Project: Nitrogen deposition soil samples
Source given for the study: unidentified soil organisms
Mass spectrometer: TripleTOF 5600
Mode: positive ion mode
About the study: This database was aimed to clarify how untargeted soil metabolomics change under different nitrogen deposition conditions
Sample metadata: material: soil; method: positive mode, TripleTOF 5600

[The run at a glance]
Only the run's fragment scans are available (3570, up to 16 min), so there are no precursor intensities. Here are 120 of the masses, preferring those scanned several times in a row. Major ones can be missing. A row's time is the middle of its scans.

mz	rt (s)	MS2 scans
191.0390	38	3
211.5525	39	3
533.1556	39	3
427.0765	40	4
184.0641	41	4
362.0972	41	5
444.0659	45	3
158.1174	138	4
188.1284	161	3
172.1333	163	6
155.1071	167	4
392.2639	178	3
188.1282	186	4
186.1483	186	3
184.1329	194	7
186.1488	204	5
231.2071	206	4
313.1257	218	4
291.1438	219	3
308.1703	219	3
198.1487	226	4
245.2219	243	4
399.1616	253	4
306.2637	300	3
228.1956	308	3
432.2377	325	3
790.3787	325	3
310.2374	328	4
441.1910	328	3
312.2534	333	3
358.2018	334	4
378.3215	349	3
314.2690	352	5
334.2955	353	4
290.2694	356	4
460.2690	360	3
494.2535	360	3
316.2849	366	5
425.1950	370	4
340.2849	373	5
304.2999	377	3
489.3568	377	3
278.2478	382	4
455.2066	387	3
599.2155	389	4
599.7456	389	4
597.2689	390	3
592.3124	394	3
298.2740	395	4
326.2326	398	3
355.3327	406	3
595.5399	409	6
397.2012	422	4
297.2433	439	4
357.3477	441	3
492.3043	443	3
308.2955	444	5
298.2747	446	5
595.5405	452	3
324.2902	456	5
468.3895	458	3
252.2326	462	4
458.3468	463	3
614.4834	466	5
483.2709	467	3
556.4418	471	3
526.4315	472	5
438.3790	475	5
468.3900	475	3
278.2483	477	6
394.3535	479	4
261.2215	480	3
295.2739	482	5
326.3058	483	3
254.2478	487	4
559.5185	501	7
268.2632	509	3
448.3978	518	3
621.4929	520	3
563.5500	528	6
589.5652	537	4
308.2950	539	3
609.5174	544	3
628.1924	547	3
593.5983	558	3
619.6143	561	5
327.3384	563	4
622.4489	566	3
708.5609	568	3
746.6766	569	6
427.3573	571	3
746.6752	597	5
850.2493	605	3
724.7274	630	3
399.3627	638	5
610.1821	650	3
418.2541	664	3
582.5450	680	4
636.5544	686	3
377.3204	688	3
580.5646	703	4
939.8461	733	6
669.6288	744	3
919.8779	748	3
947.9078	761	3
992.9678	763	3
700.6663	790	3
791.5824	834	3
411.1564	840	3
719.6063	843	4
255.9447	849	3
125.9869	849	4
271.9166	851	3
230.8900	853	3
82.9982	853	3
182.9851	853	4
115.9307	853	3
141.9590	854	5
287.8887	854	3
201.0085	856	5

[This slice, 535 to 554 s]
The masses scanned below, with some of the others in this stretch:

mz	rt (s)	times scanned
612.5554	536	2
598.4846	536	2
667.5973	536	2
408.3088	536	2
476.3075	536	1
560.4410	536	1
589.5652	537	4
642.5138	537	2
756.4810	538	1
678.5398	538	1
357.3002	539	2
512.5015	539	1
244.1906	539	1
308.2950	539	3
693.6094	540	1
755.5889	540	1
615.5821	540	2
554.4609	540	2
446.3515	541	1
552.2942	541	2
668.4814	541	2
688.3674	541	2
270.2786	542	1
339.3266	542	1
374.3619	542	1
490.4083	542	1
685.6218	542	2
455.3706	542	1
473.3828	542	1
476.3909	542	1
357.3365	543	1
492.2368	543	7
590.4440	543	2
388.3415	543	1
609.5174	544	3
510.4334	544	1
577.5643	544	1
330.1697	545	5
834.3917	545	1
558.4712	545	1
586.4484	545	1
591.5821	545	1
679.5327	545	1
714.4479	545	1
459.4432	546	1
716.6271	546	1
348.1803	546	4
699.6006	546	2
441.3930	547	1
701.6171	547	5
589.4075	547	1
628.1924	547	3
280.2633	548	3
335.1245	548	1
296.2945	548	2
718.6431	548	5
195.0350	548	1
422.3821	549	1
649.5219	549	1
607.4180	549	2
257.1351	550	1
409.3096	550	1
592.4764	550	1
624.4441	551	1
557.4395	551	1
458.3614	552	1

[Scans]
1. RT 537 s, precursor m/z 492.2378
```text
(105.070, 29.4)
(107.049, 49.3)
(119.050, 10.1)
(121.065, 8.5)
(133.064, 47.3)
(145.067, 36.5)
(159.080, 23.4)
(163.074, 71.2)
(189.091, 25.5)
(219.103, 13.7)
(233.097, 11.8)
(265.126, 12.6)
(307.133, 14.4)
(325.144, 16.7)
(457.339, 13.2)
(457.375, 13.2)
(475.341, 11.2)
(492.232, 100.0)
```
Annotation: Small ions: 105.070 C8H9+.

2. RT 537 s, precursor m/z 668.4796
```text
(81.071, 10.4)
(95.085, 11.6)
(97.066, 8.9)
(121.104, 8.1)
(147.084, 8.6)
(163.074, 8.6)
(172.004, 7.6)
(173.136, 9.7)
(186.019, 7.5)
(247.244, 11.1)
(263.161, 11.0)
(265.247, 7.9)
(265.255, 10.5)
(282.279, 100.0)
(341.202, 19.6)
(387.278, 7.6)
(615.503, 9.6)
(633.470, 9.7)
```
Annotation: Small ions: 81.071 C6H9+.

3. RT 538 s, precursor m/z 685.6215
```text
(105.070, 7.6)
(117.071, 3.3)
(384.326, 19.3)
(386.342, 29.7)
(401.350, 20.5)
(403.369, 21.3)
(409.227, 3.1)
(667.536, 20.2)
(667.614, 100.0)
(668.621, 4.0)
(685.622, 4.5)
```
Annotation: Ion C44H81N2O3+, likely [M+H]+ of C44H80N2O3; structure open. Confidence 0.87. Class: Fatty Acyls.
Fragment ions:
  685.622 = precursor
  667.614 = C44H79N2O2+ loss of H2O
  403.369 = C26H47N2O+
  401.350 = C26H45N2O+
  386.342 = C26H44NO+
  384.326 = C26H42NO+
  105.070 = C8H9+
Candidates for C44H80N2O3 [M+H]+, with the chance of each:
  CCCCCCCCCCCCCCCCCC(=O)NCc1cccc(CNC(=O)CCCCCCCCCCC(O)CCCCCC)c1 16%
  CCCCCCCCCCCCCCCCCC(=O)NCc1cccc(CNC(=O)CCCCCCCCCCCCCCCCCO)c1 (in silico) 3%
  none of these 81%

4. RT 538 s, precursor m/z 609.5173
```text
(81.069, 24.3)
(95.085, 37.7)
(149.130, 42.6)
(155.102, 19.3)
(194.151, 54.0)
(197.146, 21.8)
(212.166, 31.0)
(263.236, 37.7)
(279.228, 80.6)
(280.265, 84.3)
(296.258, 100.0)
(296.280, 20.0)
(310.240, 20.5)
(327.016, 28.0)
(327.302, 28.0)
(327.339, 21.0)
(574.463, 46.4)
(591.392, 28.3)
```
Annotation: No annotation.

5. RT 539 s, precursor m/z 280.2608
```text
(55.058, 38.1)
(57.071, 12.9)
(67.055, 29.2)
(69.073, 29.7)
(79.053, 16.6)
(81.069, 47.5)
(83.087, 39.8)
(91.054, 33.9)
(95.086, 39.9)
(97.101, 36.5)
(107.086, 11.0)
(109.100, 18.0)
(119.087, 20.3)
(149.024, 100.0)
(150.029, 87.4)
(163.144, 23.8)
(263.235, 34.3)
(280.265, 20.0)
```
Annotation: Ion formula C18H34NO+; adduct and structure open. Some main peaks are unassigned, so the spectrum may be mixed.

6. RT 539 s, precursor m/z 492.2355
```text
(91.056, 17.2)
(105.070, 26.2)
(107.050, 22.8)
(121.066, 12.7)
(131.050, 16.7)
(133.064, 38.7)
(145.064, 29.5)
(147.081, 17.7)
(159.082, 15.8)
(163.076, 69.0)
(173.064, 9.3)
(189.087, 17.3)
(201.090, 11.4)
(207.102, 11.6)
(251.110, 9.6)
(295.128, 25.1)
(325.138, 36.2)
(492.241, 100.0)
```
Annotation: Ion C29H34NO6+, likely [M+NH4]+ of C29H30O6; structure open. Confidence 0.94.
Fragment ions:
  492.241 = precursor
  207.102 = C12H15O3+
  201.090 = C13H13O2+
  163.076 = C10H11O2+
  147.081 = C10H11O+
  145.064 = C10H9O+
  133.064 = C9H9O+
  131.050 = C9H7O+
  121.066 = C8H9O+
  107.050 = C7H7O+
  105.070 = C8H9+
Candidates for C29H30O6 [M+NH4]+, with the chance of each:
  c1ccc(OCC2CO2)c(Cc2cccc(Cc3ccccc3OCC3CO3)c2OCC2CO2)c1 9%
  CC(c1ccc(OCC2CO2)cc1)(c1ccc(OCC2CO2)cc1)c1ccc(OCC2CO2)cc1 6%
  c1cc(OCC2CO2)ccc1Cc1ccc(Cc2ccc(OCC3CO3)cc2)c(OCC2CO2)c1 4%
  none of these 81%

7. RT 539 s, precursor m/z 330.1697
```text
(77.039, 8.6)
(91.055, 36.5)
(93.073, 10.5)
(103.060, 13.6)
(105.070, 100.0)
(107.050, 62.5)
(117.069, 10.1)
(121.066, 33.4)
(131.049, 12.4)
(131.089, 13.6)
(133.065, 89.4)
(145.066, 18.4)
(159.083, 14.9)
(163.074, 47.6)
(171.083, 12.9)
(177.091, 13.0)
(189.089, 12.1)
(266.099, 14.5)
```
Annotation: Tentatively c1cc(OCC2CO2)ccc1Cc1ccc(OCC2CO2)cc1 or a related isomer (C19H20O4, [M+NH4]+). Confidence 0.56. Class: Benzene and substituted derivatives.
Fragment ions:
  177.091 = C11H13O2+
  163.074 = C10H11O2+
  145.066 = C10H9O+
  133.065 = C9H9O+
  131.049 = C9H7O+
  121.066 = C8H9O+
  117.069 = C9H9+
  107.050 = C7H7O+
  105.070 = C8H9+
  91.055 = C7H7+
  77.039 = C6H5+
Candidates for C19H20O4 [M+NH4]+, with the chance of each:
  c1cc(OCC2CO2)ccc1Cc1ccc(OCC2CO2)cc1 30%
  c1ccc(OCC2CO2)c(Cc2ccccc2OCC2CO2)c1 12%
  c1ccc(OCC2CO2)c(Cc2ccc(OCC3CO3)cc2)c1 7%
  none of these 51%

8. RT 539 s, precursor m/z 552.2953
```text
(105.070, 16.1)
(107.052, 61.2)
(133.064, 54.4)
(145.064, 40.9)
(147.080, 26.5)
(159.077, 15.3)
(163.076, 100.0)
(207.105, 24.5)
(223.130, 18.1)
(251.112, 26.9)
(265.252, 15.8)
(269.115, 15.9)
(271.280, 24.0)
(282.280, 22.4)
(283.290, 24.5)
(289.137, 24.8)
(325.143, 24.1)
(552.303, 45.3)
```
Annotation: Tentative composition C32H42NO7+. This scan alone may not settle the call. Confidence 0.76.
Fragment ions:
  325.143 = C20H21O4+
  269.115 = C17H17O3+
  265.252 = C18H33O+
  251.112 = C10H19O7+
  163.076 = C10H11O2+
  147.080 = C10H11O+
  145.064 = C10H9O+
  133.064 = C9H9O+
  105.070 = C8H9+

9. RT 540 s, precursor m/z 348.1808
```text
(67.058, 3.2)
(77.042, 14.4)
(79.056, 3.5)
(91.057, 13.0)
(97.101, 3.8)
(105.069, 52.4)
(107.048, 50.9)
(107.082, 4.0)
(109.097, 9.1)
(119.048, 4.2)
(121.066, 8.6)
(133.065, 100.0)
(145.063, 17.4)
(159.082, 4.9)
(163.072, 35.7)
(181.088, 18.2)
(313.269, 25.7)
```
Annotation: Ion C19H26NO5+, likely [M+NH4]+ of C19H22O5; structure open. Confidence 0.73.
Fragment ions:
  159.082 = C11H11O+
  133.065 = C9H9O+
  121.066 = C8H9O+
  119.048 = C8H7O+
  107.048 = C7H7O+
  105.069 = C8H9+
Candidates for C19H22O5 [M+NH4]+, with the chance of each:
  OCC(O)COc1ccc(Cc2ccc(OCC3CO3)cc2)cc1 18%
  OCC(O)COc1ccccc1Cc1ccccc1OCC1CO1 6%
  OCC(O)COc1ccccc1Cc1ccc(OCC2CO2)cc1 5%
  none of these 71%

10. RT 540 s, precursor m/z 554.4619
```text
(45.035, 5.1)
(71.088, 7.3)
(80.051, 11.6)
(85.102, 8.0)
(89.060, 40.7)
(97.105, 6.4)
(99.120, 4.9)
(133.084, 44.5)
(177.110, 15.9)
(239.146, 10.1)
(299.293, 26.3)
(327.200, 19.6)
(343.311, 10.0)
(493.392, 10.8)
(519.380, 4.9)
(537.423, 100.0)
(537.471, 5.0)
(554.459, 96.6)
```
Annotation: Ion formula C29H64NO8+; adduct and structure open. This scan alone may not settle the call.

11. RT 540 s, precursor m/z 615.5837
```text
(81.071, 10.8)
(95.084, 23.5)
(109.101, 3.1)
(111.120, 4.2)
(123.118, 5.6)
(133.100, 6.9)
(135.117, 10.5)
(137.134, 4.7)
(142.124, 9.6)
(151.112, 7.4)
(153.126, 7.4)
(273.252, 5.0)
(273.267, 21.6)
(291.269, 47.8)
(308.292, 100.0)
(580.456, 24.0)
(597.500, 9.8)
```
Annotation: Tentative composition C40H75N2O2+. Another ion of the same compound would help confirm this.

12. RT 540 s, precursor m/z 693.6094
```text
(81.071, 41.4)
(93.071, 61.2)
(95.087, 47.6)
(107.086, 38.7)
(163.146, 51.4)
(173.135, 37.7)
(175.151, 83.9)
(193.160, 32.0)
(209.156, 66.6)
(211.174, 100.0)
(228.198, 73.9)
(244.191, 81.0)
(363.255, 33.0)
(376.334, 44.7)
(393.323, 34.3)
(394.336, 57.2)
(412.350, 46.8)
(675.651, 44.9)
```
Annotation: Small ions: 107.086 C8H11+, 95.087 C7H11+, 93.071 C7H9+, 81.071 C6H9+.

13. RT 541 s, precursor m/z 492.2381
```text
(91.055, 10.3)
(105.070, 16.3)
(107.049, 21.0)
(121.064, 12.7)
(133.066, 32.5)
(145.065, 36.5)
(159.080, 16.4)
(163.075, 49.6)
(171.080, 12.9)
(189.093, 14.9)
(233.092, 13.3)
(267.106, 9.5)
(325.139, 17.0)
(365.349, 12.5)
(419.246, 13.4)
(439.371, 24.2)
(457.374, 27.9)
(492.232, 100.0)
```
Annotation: Small ions: 105.070 C8H9+, 91.055 C7H7+. Commonly read as 91.055 (benzyl or tropylium), though other structures fit.

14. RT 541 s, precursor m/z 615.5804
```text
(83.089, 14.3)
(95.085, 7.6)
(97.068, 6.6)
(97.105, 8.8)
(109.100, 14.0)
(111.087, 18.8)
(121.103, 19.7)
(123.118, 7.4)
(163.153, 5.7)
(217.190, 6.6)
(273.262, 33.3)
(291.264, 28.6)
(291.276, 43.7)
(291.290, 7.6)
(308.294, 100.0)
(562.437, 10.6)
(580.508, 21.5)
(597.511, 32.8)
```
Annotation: Tentative composition C40H75N2O2+. Another ion of the same compound would help confirm this. Some main peaks are unassigned, so the spectrum may be mixed.

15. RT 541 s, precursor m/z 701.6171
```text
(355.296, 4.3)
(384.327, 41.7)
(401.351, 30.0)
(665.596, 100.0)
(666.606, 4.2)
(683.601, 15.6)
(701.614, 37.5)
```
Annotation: Tentatively CCCCCCC(O)CCCCCCCCCCC(=O)NCc1cccc(CNC(=O)CCCCCCCCCCC(O)CCCCCC)c1 or a related isomer (C44H80N2O4, [M+H]+). Confidence 0.55.
Fragment ions:
  701.614 = precursor
  665.596 = C44H77N2O2+ loss of 2 H2O
  401.351 = C26H45N2O+
  384.327 = C26H42NO+
  355.296 = C20H39N2O3+

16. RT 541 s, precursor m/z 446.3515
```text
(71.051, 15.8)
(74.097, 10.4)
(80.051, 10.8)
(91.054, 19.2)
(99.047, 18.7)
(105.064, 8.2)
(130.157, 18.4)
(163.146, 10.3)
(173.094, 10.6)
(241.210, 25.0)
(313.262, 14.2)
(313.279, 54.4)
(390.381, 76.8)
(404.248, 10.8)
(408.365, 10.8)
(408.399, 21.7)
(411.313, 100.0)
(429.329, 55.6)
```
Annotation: Precursor loses H2O + NH3 to 411.313. Small ions: 74.097 C4H12N+.

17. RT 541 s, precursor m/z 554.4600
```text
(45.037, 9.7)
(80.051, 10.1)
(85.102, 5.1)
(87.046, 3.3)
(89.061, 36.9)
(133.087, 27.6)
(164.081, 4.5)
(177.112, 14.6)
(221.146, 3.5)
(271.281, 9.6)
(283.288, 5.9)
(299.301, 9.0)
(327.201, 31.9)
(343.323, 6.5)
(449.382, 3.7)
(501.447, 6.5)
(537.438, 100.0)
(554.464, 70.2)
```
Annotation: Tentatively CCCCCCCCCCCCCCCOCCOCCOCCOCCOCCOCCOCCO or a related isomer (C29H60O8, [M+NH4]+). Confidence 0.50. Class: Organooxygen compounds.
Fragment ions:
  554.464 = precursor
  537.438 = C29H61O8+ loss of NH3
  327.201 = C14H31O8+
  85.102 = C6H13+

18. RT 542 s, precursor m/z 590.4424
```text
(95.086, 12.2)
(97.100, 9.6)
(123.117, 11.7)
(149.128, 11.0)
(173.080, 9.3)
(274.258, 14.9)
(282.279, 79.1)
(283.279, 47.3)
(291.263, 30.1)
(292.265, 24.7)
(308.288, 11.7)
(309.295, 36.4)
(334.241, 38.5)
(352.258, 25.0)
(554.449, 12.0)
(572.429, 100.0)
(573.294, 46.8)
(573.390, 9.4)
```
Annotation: Precursor loses H2O to 572.429. Small ions: 123.117 C9H15+, 97.100 C7H13+, 95.086 C7H11+.

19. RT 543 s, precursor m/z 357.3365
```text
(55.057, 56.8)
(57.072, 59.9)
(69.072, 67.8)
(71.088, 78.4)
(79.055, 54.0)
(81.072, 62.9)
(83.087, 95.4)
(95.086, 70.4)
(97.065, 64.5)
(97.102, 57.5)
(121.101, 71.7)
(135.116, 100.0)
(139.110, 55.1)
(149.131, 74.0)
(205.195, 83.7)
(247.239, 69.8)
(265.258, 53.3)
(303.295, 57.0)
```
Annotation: Ion formula C22H45O3+; adduct and structure open. This scan alone may not settle the call.

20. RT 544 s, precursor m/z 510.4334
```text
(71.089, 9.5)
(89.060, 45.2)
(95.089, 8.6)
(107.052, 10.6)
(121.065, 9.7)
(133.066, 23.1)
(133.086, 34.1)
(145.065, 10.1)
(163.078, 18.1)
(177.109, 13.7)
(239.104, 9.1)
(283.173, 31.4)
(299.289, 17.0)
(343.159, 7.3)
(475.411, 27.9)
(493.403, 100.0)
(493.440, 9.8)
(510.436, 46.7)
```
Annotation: Small ions: 89.060 C4H9O2+. Commonly read as 89.060 (polyethylene glycol unit), though other structures fit.

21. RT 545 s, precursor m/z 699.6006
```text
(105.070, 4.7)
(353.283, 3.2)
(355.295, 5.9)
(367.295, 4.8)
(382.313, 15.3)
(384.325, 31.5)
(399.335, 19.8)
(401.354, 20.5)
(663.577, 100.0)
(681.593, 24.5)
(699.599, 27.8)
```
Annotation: Tentative formulas, best first: C44H79N2O4+ 0.14. Precursor loses H2O to 681.593, 2 H2O to 663.577.

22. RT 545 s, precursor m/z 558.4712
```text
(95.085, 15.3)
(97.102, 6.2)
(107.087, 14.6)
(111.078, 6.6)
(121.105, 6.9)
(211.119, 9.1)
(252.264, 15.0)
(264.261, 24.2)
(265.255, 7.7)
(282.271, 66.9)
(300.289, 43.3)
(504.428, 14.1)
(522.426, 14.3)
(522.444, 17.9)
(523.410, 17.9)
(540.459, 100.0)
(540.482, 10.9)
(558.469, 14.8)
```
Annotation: A weak lead: Cer 32:1;O5, C32H63NO6, [M+H]+. This scan alone may not settle the call. Confidence 0.68.
Fragment ions:
  558.469 = precursor
  540.459 = C32H62NO5+ loss of H2O
  504.428 = C28H58NO6+ loss of C4H6
  300.289 = C18H38NO2+
  265.255 = C18H33O+
  211.119 = C8H19O6+
  107.087 = C8H11+
  97.102 = C7H13+
  95.085 = C7H11+

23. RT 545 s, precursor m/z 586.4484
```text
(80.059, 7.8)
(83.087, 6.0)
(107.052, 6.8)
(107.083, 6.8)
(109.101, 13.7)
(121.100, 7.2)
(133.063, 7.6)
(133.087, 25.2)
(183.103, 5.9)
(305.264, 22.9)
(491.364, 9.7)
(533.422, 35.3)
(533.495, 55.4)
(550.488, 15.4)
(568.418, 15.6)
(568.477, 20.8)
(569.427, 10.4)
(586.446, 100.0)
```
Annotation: Small ions: 109.101 C8H13+, 83.087 C6H11+.

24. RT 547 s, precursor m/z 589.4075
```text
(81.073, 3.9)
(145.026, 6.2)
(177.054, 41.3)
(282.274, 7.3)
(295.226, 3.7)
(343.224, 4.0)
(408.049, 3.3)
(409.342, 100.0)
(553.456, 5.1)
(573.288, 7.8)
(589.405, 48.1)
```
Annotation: Tentative composition C35H57O7+. This scan alone may not settle the call.

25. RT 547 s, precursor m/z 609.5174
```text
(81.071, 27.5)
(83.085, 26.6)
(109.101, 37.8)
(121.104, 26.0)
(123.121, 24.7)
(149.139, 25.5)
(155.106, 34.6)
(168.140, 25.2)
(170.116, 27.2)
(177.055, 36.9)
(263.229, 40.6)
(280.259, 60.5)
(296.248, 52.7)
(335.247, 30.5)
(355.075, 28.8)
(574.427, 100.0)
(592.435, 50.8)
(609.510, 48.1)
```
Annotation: Small ions: 168.140 C10H18NO+, 149.139 C5H17N4O+, 83.085 C6H11+, 81.071 C6H9+.

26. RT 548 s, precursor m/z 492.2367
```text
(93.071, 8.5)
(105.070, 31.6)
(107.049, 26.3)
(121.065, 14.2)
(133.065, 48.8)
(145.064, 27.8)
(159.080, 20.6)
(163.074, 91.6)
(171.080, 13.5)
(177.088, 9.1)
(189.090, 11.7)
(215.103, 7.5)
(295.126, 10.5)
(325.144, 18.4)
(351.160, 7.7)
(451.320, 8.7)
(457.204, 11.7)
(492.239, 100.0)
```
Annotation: Ion C29H34NO6+, likely [M+NH4]+ of C29H30O6; structure open. Confidence 0.95.
Fragment ions:
  492.239 = precursor
  457.204 = C29H29O5+ loss of H2O + NH3
  351.160 = C22H23O4+
  325.144 = C20H21O4+
  189.090 = C12H13O2+
  171.080 = C12H11O+
  163.074 = C10H11O2+
  159.080 = C11H11O+
  145.064 = C10H9O+
  133.065 = C9H9O+
  121.065 = C8H9O+
  107.049 = C7H7O+
  105.070 = C8H9+
  93.071 = C7H9+
Candidates for C29H30O6 [M+NH4]+, with the chance of each:
  c1ccc(OCC2CO2)c(Cc2cccc(Cc3ccccc3OCC3CO3)c2OCC2CO2)c1 9%
  CC(c1ccc(OCC2CO2)cc1)(c1ccc(OCC2CO2)cc1)c1ccc(OCC2CO2)cc1 6%
  c1cc(OCC2CO2)ccc1Cc1ccc(Cc2ccc(OCC3CO3)cc2)c(OCC2CO2)c1 4%
  none of these 81%

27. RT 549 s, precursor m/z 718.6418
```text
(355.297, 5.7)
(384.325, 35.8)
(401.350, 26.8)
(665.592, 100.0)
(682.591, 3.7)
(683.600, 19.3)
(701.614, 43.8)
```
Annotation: Ion C44H84N3O4+, likely [M+NH4]+ of C44H80N2O4; structure open.

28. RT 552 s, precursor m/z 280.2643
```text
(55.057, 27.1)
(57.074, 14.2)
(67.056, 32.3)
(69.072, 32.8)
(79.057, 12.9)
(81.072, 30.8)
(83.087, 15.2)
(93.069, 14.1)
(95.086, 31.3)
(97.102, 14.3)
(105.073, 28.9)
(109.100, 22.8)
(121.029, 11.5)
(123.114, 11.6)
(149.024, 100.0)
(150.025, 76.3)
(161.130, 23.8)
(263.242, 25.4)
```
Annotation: Ion formula C18H34NO+; adduct and structure open. This scan alone may not settle the call. Some main peaks are unassigned, so the spectrum may be mixed.

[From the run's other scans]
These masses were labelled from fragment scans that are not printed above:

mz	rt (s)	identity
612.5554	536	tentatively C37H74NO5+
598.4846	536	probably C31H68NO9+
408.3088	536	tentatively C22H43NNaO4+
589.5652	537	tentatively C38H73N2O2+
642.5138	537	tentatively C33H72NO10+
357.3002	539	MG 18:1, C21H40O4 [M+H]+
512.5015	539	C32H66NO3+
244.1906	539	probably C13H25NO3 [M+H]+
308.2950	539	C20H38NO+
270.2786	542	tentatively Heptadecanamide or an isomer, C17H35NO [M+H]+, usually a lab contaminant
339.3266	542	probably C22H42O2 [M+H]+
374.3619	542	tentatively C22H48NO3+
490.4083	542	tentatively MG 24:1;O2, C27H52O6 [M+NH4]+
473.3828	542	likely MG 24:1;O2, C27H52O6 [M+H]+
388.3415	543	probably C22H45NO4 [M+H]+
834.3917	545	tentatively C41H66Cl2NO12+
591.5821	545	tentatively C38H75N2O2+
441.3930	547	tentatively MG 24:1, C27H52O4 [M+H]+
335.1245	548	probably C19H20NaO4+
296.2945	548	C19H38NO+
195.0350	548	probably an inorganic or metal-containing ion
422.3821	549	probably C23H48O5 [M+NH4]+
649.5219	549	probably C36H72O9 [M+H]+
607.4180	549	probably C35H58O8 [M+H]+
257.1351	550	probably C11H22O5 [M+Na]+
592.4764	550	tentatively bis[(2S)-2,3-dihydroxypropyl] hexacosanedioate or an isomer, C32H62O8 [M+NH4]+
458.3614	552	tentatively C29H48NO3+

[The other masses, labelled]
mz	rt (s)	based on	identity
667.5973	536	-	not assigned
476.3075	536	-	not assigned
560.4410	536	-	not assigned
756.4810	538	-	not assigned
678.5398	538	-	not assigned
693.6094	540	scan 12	not assigned
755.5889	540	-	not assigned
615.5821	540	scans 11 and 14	tentatively C40H75N2O2+
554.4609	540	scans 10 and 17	tentatively CCCCCCCCCCCCCCCOCCOCCOCCOCCOCCOCCOCCO or an isomer, C29H60O8 [M+NH4]+, usually a lab contaminant
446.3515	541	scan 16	not assigned
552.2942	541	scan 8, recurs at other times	tentatively C32H42NO7+ (perhaps background, or a peak's tail)
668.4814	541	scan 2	not assigned
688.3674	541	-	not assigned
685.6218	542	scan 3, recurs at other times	probably C44H80N2O3 [M+H]+ (perhaps background, or a peak's tail)
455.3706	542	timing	probably [M+H-H2O]+ of the molecule that gives 473.3828 (likely MG 24:1;O2)
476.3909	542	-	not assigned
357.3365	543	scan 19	probably C22H45O3+
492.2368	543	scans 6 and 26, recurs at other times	probably C29H30O6 [M+NH4]+ (perhaps background, or a peak's tail)
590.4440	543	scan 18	not assigned
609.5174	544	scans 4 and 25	not assigned
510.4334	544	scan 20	not assigned
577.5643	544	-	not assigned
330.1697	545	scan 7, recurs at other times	tentatively c1cc(OCC2CO2)ccc1Cc1ccc(OCC2CO2)cc1 or an isomer, C19H20O4 [M+NH4]+, usually a lab contaminant (perhaps background, or a peak's tail)
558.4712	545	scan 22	tentatively Cer 32:1;O5, C32H63NO6 [M+H]+
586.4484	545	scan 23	not assigned
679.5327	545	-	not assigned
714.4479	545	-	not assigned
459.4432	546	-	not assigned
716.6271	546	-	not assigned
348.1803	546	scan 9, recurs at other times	probably C19H22O5 [M+NH4]+ (perhaps background, or a peak's tail)
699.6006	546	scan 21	not assigned
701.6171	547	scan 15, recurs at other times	tentatively CCCCCCC(O)CCCCCCCCCCC(=O)NCc1cccc(CNC(=O)CCCCCCCCCCC(O)CCCCCC)c1 or an isomer, C44H80N2O4 [M+H]+, usually a lab contaminant (perhaps background, or a peak's tail)
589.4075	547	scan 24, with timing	probably [M+H-H2O]+ of the molecule that gives 607.4180 (C35H58O8)
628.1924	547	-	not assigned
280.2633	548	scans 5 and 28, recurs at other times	probably C18H34NO+ (the spectrum may be mixed) (perhaps background, or a peak's tail)
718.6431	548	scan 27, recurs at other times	probably C44H80N2O4 [M+NH4]+ (perhaps background, or a peak's tail)
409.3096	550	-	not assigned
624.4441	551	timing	probably [M+NH4]+ of the molecule that gives 607.4180 (C35H58O8)
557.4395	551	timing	probably [M+H-H2O]+ of the molecule that gives 592.4764 (C32H62O8)

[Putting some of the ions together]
- At 542 s, 2 masses probably come from one molecule, likely MG 24:1;O2 (C27H52O6): 473.3828 [M+H]+ and 455.3706 [M+H-H2O]+.
- At 549 s, 3 masses probably come from one molecule, C35H58O8: 607.4180 [M+H]+, 624.4441 [M+NH4]+ and 589.4075 [M+H-H2O]+.
- At 550 s, 2 masses probably come from one molecule, tentatively bis[(2S)-2,3-dihydroxypropyl] hexacosanedioate or an isomer (C32H62O8): 592.4764 [M+NH4]+ and 557.4395 [M+H-H2O]+.